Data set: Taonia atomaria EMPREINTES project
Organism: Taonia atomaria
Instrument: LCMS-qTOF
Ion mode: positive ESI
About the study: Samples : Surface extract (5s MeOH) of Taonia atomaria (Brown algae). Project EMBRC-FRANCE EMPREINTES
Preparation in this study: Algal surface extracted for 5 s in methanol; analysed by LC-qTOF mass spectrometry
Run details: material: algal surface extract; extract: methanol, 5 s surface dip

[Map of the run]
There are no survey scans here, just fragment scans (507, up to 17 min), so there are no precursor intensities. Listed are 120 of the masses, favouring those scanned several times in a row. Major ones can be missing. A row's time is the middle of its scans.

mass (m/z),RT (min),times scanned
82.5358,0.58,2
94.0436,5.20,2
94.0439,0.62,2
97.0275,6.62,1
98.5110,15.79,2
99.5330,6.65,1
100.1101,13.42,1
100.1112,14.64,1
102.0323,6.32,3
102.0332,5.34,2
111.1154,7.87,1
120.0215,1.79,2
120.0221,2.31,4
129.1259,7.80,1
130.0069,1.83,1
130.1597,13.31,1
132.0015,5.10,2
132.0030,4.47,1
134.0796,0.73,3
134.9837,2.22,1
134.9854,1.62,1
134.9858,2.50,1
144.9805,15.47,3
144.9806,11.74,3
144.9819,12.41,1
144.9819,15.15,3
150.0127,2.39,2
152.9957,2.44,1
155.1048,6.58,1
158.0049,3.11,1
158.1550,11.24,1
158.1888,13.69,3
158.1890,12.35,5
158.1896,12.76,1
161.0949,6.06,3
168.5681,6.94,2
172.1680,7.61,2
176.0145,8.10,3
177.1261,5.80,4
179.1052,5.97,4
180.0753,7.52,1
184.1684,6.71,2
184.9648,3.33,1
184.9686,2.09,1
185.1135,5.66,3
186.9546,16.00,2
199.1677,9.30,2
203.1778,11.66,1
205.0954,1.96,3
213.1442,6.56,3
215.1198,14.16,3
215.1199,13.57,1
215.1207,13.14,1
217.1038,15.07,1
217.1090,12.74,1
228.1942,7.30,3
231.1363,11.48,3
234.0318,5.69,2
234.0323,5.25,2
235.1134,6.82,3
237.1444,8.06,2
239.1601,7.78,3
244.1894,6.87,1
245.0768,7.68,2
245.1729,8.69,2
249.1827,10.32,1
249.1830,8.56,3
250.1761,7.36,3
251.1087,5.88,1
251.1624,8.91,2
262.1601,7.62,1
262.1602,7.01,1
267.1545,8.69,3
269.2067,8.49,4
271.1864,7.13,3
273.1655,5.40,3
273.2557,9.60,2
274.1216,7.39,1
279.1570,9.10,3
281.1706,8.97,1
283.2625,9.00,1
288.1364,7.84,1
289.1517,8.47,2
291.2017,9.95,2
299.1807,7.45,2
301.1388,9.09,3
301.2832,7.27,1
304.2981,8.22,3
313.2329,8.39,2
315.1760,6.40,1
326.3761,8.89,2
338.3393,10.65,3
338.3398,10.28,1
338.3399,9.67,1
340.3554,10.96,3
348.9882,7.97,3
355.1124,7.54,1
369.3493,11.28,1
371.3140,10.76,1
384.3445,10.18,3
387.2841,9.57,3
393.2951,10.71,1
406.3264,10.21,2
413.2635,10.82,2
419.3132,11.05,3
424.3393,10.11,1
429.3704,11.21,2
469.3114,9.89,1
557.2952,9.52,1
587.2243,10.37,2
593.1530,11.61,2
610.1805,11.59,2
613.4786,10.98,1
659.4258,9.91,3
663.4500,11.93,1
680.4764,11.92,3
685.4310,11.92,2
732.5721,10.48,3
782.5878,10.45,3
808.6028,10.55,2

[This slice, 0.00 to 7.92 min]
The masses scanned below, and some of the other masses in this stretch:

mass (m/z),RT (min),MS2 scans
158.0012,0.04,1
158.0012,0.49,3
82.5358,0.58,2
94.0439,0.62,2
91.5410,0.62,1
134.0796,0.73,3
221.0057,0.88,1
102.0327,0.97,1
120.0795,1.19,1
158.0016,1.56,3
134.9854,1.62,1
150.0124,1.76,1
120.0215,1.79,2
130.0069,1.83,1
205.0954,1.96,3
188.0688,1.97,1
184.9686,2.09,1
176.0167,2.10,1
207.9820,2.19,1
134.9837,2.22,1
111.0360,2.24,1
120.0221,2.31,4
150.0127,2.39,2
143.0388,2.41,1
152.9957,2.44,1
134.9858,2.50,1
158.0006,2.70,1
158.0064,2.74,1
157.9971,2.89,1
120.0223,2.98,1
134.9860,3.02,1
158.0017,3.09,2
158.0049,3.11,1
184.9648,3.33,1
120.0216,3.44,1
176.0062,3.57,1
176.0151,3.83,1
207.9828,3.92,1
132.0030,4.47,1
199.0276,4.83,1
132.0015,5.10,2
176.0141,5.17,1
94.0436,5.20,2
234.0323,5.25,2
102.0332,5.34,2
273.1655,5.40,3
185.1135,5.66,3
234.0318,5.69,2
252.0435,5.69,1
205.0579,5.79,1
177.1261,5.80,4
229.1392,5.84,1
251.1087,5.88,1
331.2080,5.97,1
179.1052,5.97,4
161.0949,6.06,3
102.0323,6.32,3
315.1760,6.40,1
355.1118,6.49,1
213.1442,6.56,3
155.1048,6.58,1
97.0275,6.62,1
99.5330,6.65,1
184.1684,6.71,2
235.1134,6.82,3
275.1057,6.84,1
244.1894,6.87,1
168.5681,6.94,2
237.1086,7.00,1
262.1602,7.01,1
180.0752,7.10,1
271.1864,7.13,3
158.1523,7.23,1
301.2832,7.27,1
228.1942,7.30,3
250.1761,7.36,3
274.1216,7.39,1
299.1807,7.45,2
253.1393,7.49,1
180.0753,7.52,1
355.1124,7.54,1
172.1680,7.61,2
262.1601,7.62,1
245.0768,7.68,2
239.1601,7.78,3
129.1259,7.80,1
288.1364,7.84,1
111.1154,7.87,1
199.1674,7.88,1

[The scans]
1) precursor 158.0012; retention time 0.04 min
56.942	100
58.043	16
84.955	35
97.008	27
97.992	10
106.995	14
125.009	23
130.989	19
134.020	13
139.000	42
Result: Probably not a sample metabolite as such: calcium adduct ion, CaC6H7ONa+. A better scan would help confirm this.

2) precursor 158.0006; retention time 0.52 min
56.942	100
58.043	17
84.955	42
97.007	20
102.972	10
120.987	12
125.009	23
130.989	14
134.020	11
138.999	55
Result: Probably not a sample metabolite as such: calcium adduct ion, CaC6H7ONa+. A better scan would help confirm this.

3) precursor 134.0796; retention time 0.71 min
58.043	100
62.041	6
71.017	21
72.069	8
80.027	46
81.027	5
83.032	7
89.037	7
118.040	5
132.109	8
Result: Best ion formula, uncertain: C5H12NO3+. Some main peaks are unassigned, so the spectrum may be mixed.

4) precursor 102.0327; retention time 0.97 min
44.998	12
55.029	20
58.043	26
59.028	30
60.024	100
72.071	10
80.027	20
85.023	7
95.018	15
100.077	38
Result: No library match. No confident formula. Neutral losses: C2H2O to 60.024, HNCO to 59.028, CO2 to 58.043.

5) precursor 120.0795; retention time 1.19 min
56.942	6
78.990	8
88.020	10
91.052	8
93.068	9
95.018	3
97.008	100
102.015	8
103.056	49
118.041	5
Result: Best ion formula, uncertain: C8H10N+. A better scan would help confirm this. Some main peaks are unassigned, so the spectrum may be mixed.

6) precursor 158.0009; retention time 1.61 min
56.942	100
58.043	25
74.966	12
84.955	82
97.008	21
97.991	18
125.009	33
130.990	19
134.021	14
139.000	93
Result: Probably not a sample metabolite as such: calcium adduct ion, CaC6H7ONa+. A better scan would help confirm this.

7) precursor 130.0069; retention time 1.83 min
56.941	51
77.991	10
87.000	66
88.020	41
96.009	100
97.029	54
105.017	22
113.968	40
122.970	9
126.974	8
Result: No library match. No confident formula.

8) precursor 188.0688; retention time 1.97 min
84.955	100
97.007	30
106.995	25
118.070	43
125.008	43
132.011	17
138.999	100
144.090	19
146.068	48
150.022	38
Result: Best ion formula, uncertain: C11H10NO2+. Another ion of the same compound would help confirm this. Some main peaks are unassigned, so the spectrum may be mixed.

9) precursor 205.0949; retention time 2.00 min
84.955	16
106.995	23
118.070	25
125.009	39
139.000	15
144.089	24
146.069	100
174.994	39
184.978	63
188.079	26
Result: Ion C11H13N2O2+, likely [M+H]+ of C11H12N2O2; structure open. Some main peaks are unassigned, so the spectrum may be mixed.

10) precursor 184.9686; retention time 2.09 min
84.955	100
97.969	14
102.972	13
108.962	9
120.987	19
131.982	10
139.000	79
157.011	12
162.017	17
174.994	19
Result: Reads as inorganic or metal-containing ion.

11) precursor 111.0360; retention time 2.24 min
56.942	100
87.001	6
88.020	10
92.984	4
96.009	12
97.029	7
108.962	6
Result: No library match. No confident formula.

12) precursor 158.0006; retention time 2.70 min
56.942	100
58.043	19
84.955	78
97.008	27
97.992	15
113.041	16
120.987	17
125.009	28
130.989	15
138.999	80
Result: Probably not a sample metabolite as such: calcium adduct ion, CaC6H7ONa+. A better scan would help confirm this.

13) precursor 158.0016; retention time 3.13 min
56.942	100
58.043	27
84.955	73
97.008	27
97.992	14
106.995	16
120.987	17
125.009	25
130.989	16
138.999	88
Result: Probably not a sample metabolite as such: calcium adduct ion, CaC6H7ONa+. A better scan would help confirm this.

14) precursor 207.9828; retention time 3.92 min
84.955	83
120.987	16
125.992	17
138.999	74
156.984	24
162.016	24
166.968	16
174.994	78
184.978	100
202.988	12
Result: Reads as inorganic or metal-containing ion. A better scan would help confirm this.

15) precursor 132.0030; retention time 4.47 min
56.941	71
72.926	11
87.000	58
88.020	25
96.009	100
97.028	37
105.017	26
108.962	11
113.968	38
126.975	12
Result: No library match. No confident formula.

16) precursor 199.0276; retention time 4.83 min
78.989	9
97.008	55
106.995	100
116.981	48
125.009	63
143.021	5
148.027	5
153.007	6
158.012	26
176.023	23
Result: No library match. Formula candidates: C6H7N4O2S+ 0.12.

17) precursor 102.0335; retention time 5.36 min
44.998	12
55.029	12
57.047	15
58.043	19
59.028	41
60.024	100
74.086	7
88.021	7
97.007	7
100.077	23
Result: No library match. No confident formula. Neutral losses: C2H2O to 60.024, HNCO to 59.028.

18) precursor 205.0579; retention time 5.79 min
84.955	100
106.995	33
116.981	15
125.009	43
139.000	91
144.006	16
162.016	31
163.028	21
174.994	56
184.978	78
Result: Best ion formula, uncertain: C6H15NaO4P+. Another ion of the same compound would help confirm this. Some main peaks are unassigned, so the spectrum may be mixed.

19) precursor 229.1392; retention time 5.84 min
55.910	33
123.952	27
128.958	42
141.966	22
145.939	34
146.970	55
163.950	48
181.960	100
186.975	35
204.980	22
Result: Reads as inorganic or metal-containing ion. A better scan would help confirm this.

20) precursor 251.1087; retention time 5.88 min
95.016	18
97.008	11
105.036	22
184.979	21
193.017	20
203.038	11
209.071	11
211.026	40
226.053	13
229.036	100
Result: Probably not a sample metabolite as such: calcium adduct ion, CaC8H23N2O2S+.

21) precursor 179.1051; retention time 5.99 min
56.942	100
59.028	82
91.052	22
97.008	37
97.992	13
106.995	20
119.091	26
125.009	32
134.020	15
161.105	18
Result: Composition C11H15O2+; not identified further. A better scan would help confirm this. Some main peaks are unassigned, so the spectrum may be mixed.

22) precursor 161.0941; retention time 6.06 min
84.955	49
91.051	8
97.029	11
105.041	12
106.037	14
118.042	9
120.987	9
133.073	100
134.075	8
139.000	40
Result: Best ion formula, uncertain: C11H13O+. A better scan would help confirm this. Some main peaks are unassigned, so the spectrum may be mixed.

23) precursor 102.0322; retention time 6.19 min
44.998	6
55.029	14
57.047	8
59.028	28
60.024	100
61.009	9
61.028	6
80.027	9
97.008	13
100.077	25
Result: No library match. No confident formula. Neutral losses: HNCO to 59.028.

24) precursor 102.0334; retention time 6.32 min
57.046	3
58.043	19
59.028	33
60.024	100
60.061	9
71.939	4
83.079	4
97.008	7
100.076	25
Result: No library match. No confident formula. Neutral losses: C2H2O to 60.024, HNCO to 59.028.

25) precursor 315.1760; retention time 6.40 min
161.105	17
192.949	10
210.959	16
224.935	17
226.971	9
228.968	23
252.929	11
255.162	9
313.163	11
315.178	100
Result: Best ion formula, uncertain: C14H28NaO6+. A better scan would help confirm this.

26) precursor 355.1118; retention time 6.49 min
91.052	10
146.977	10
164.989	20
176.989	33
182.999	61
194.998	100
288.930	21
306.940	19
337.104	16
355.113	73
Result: Best ion formula, uncertain: C18H20NaO6+. A better scan would help confirm this. Some main peaks are unassigned, so the spectrum may be mixed.

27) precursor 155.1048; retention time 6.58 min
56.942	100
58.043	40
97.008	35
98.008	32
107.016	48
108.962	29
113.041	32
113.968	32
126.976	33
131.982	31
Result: Best ion formula, uncertain: C9H15O2+. A better scan would help confirm this. Some main peaks are unassigned, so the spectrum may be mixed.

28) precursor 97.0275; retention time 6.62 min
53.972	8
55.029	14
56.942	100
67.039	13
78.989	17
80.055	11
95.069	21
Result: Best ion formula, uncertain: C5H5O2+.

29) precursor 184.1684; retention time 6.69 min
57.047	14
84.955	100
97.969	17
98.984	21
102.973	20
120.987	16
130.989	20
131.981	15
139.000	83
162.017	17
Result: Best ion formula, uncertain: C11H22NO+. A better scan would help confirm this. Some main peaks are unassigned, so the spectrum may be mixed.

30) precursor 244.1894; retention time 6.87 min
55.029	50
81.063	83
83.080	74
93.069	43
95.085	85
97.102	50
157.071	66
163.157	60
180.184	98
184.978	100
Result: Best ion formula, uncertain: C13H26NO3+. Some main peaks are unassigned, so the spectrum may be mixed.

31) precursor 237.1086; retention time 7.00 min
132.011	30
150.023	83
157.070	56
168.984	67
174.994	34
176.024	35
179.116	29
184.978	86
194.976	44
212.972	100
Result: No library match. No confident formula.

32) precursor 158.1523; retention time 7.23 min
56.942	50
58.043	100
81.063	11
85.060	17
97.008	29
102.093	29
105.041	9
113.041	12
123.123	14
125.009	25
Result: Best ion formula, uncertain: C9H20NO+. A better scan would help confirm this. Some main peaks are unassigned, so the spectrum may be mixed.

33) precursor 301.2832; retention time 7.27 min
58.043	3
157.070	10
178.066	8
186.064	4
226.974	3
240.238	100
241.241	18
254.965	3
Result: Ion C17H37N2O2+, likely [M+H]+ of C17H36N2O2; structure open. Some main peaks are unassigned, so the spectrum may be mixed.

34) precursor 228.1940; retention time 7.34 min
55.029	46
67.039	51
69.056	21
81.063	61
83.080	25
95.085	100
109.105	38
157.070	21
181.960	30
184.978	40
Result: Best ion formula, uncertain: C13H26NO2+. Some main peaks are unassigned, so the spectrum may be mixed.

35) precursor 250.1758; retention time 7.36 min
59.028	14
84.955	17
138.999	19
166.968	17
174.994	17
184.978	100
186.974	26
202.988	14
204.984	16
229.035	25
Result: Best ion formula, uncertain: C13H25NNaO2+. Another ion of the same compound would help confirm this. Some main peaks are unassigned, so the spectrum may be mixed.

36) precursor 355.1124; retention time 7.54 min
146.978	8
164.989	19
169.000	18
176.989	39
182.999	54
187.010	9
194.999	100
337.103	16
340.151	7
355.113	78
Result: Best ion formula, uncertain: C18H20NaO6+. A better scan would help confirm this. Some main peaks are unassigned, so the spectrum may be mixed.

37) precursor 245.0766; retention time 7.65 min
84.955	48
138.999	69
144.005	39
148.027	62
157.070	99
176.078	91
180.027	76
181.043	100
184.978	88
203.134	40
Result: Best ion formula, uncertain: C12H14NaO4+. A better scan would help confirm this. Some main peaks are unassigned, so the spectrum may be mixed.

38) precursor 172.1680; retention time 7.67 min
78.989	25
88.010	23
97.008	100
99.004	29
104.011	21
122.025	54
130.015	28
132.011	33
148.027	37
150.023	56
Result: Best ion formula, uncertain: C10H22NO+. Some main peaks are unassigned, so the spectrum may be mixed.

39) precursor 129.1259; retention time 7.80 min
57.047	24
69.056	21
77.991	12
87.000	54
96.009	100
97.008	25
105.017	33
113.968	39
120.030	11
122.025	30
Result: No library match. No confident formula.

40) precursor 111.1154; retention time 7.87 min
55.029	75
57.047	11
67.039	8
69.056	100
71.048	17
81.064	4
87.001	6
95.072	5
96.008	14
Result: Composition C8H15+; not identified further. A better scan would help confirm this. Some main peaks are unassigned, so the spectrum may be mixed.

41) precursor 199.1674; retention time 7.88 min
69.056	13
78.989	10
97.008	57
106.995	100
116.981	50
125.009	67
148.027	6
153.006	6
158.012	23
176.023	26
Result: Best ion formula, uncertain: C12H23O2+. A better scan would help confirm this. Some main peaks are unassigned, so the spectrum may be mixed.

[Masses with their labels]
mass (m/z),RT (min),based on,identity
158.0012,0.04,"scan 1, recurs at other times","probably a calcium adduct ion (perhaps background, or a peak's tail)"
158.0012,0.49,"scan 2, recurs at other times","probably a calcium adduct ion (perhaps background, or a peak's tail)"
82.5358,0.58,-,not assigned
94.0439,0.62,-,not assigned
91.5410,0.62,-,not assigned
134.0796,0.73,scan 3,tentatively C5H12NO3+ (the spectrum may be mixed)
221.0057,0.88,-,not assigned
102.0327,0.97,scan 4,not assigned
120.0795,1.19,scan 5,tentatively C8H10N+ (the spectrum may be mixed)
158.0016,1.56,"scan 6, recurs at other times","probably a calcium adduct ion (perhaps background, or a peak's tail)"
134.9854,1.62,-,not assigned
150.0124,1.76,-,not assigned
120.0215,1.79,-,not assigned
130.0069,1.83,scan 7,not assigned
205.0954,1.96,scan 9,probably C11H12N2O2 [M+H]+ (the spectrum may be mixed)
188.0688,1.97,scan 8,tentatively C11H10NO2+ (the spectrum may be mixed)
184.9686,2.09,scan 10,probably an inorganic or metal-containing ion
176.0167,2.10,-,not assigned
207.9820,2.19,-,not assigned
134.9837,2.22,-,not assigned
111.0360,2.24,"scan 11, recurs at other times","not assigned (perhaps background, or a peak's tail)"
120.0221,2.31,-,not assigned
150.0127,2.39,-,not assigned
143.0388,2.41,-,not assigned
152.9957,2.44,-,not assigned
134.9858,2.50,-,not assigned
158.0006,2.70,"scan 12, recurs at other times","probably a calcium adduct ion (perhaps background, or a peak's tail)"
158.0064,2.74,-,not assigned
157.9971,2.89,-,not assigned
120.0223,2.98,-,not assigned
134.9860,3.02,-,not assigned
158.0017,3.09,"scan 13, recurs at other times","probably a calcium adduct ion (perhaps background, or a peak's tail)"
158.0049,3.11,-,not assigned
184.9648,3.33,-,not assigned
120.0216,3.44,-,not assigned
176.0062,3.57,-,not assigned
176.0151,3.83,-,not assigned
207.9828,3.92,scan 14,probably an inorganic or metal-containing ion
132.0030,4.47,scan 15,not assigned
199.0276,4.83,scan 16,not assigned
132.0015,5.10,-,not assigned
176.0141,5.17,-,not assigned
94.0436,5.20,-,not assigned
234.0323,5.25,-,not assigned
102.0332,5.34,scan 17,not assigned
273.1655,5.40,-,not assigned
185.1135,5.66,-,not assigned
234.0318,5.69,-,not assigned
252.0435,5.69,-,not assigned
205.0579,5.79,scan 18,tentatively C6H15NaO4P+ (the spectrum may be mixed)
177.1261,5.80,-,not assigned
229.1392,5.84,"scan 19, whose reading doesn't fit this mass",not assigned
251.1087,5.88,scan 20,probably a calcium adduct ion
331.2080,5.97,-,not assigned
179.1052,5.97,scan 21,probably C11H15O2+ (the spectrum may be mixed)
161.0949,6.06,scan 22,tentatively C11H13O+ (the spectrum may be mixed)
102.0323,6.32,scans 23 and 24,not assigned
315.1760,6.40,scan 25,tentatively C14H28NaO6+
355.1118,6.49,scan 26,tentatively C18H20NaO6+ (the spectrum may be mixed)
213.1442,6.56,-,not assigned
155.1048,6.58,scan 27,tentatively C9H15O2+ (the spectrum may be mixed)
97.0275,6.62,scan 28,tentatively C5H5O2+
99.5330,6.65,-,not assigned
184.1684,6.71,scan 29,tentatively C11H22NO+ (the spectrum may be mixed)
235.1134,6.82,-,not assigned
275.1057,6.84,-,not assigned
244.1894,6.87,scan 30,tentatively C13H26NO3+ (the spectrum may be mixed)
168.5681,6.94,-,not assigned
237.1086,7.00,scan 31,not assigned
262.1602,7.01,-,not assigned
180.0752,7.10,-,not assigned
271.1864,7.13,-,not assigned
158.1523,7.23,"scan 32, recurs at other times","tentatively C9H20NO+ (the spectrum may be mixed) (perhaps background, or a peak's tail)"
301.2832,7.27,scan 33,probably C17H36N2O2 [M+H]+ (the spectrum may be mixed)
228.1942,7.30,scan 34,tentatively C13H26NO2+ (the spectrum may be mixed)
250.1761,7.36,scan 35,tentatively C13H25NNaO2+ (the spectrum may be mixed)
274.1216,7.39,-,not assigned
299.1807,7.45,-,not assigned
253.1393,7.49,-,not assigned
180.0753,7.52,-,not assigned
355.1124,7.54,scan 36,tentatively C18H20NaO6+ (the spectrum may be mixed)
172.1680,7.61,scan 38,tentatively C10H22NO+ (the spectrum may be mixed)
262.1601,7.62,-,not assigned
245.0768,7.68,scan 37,tentatively C12H14NaO4+ (the spectrum may be mixed)
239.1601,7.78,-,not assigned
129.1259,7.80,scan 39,not assigned
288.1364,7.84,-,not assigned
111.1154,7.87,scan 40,probably C8H15+ (the spectrum may be mixed)
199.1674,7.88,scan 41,tentatively C12H23O2+ (the spectrum may be mixed)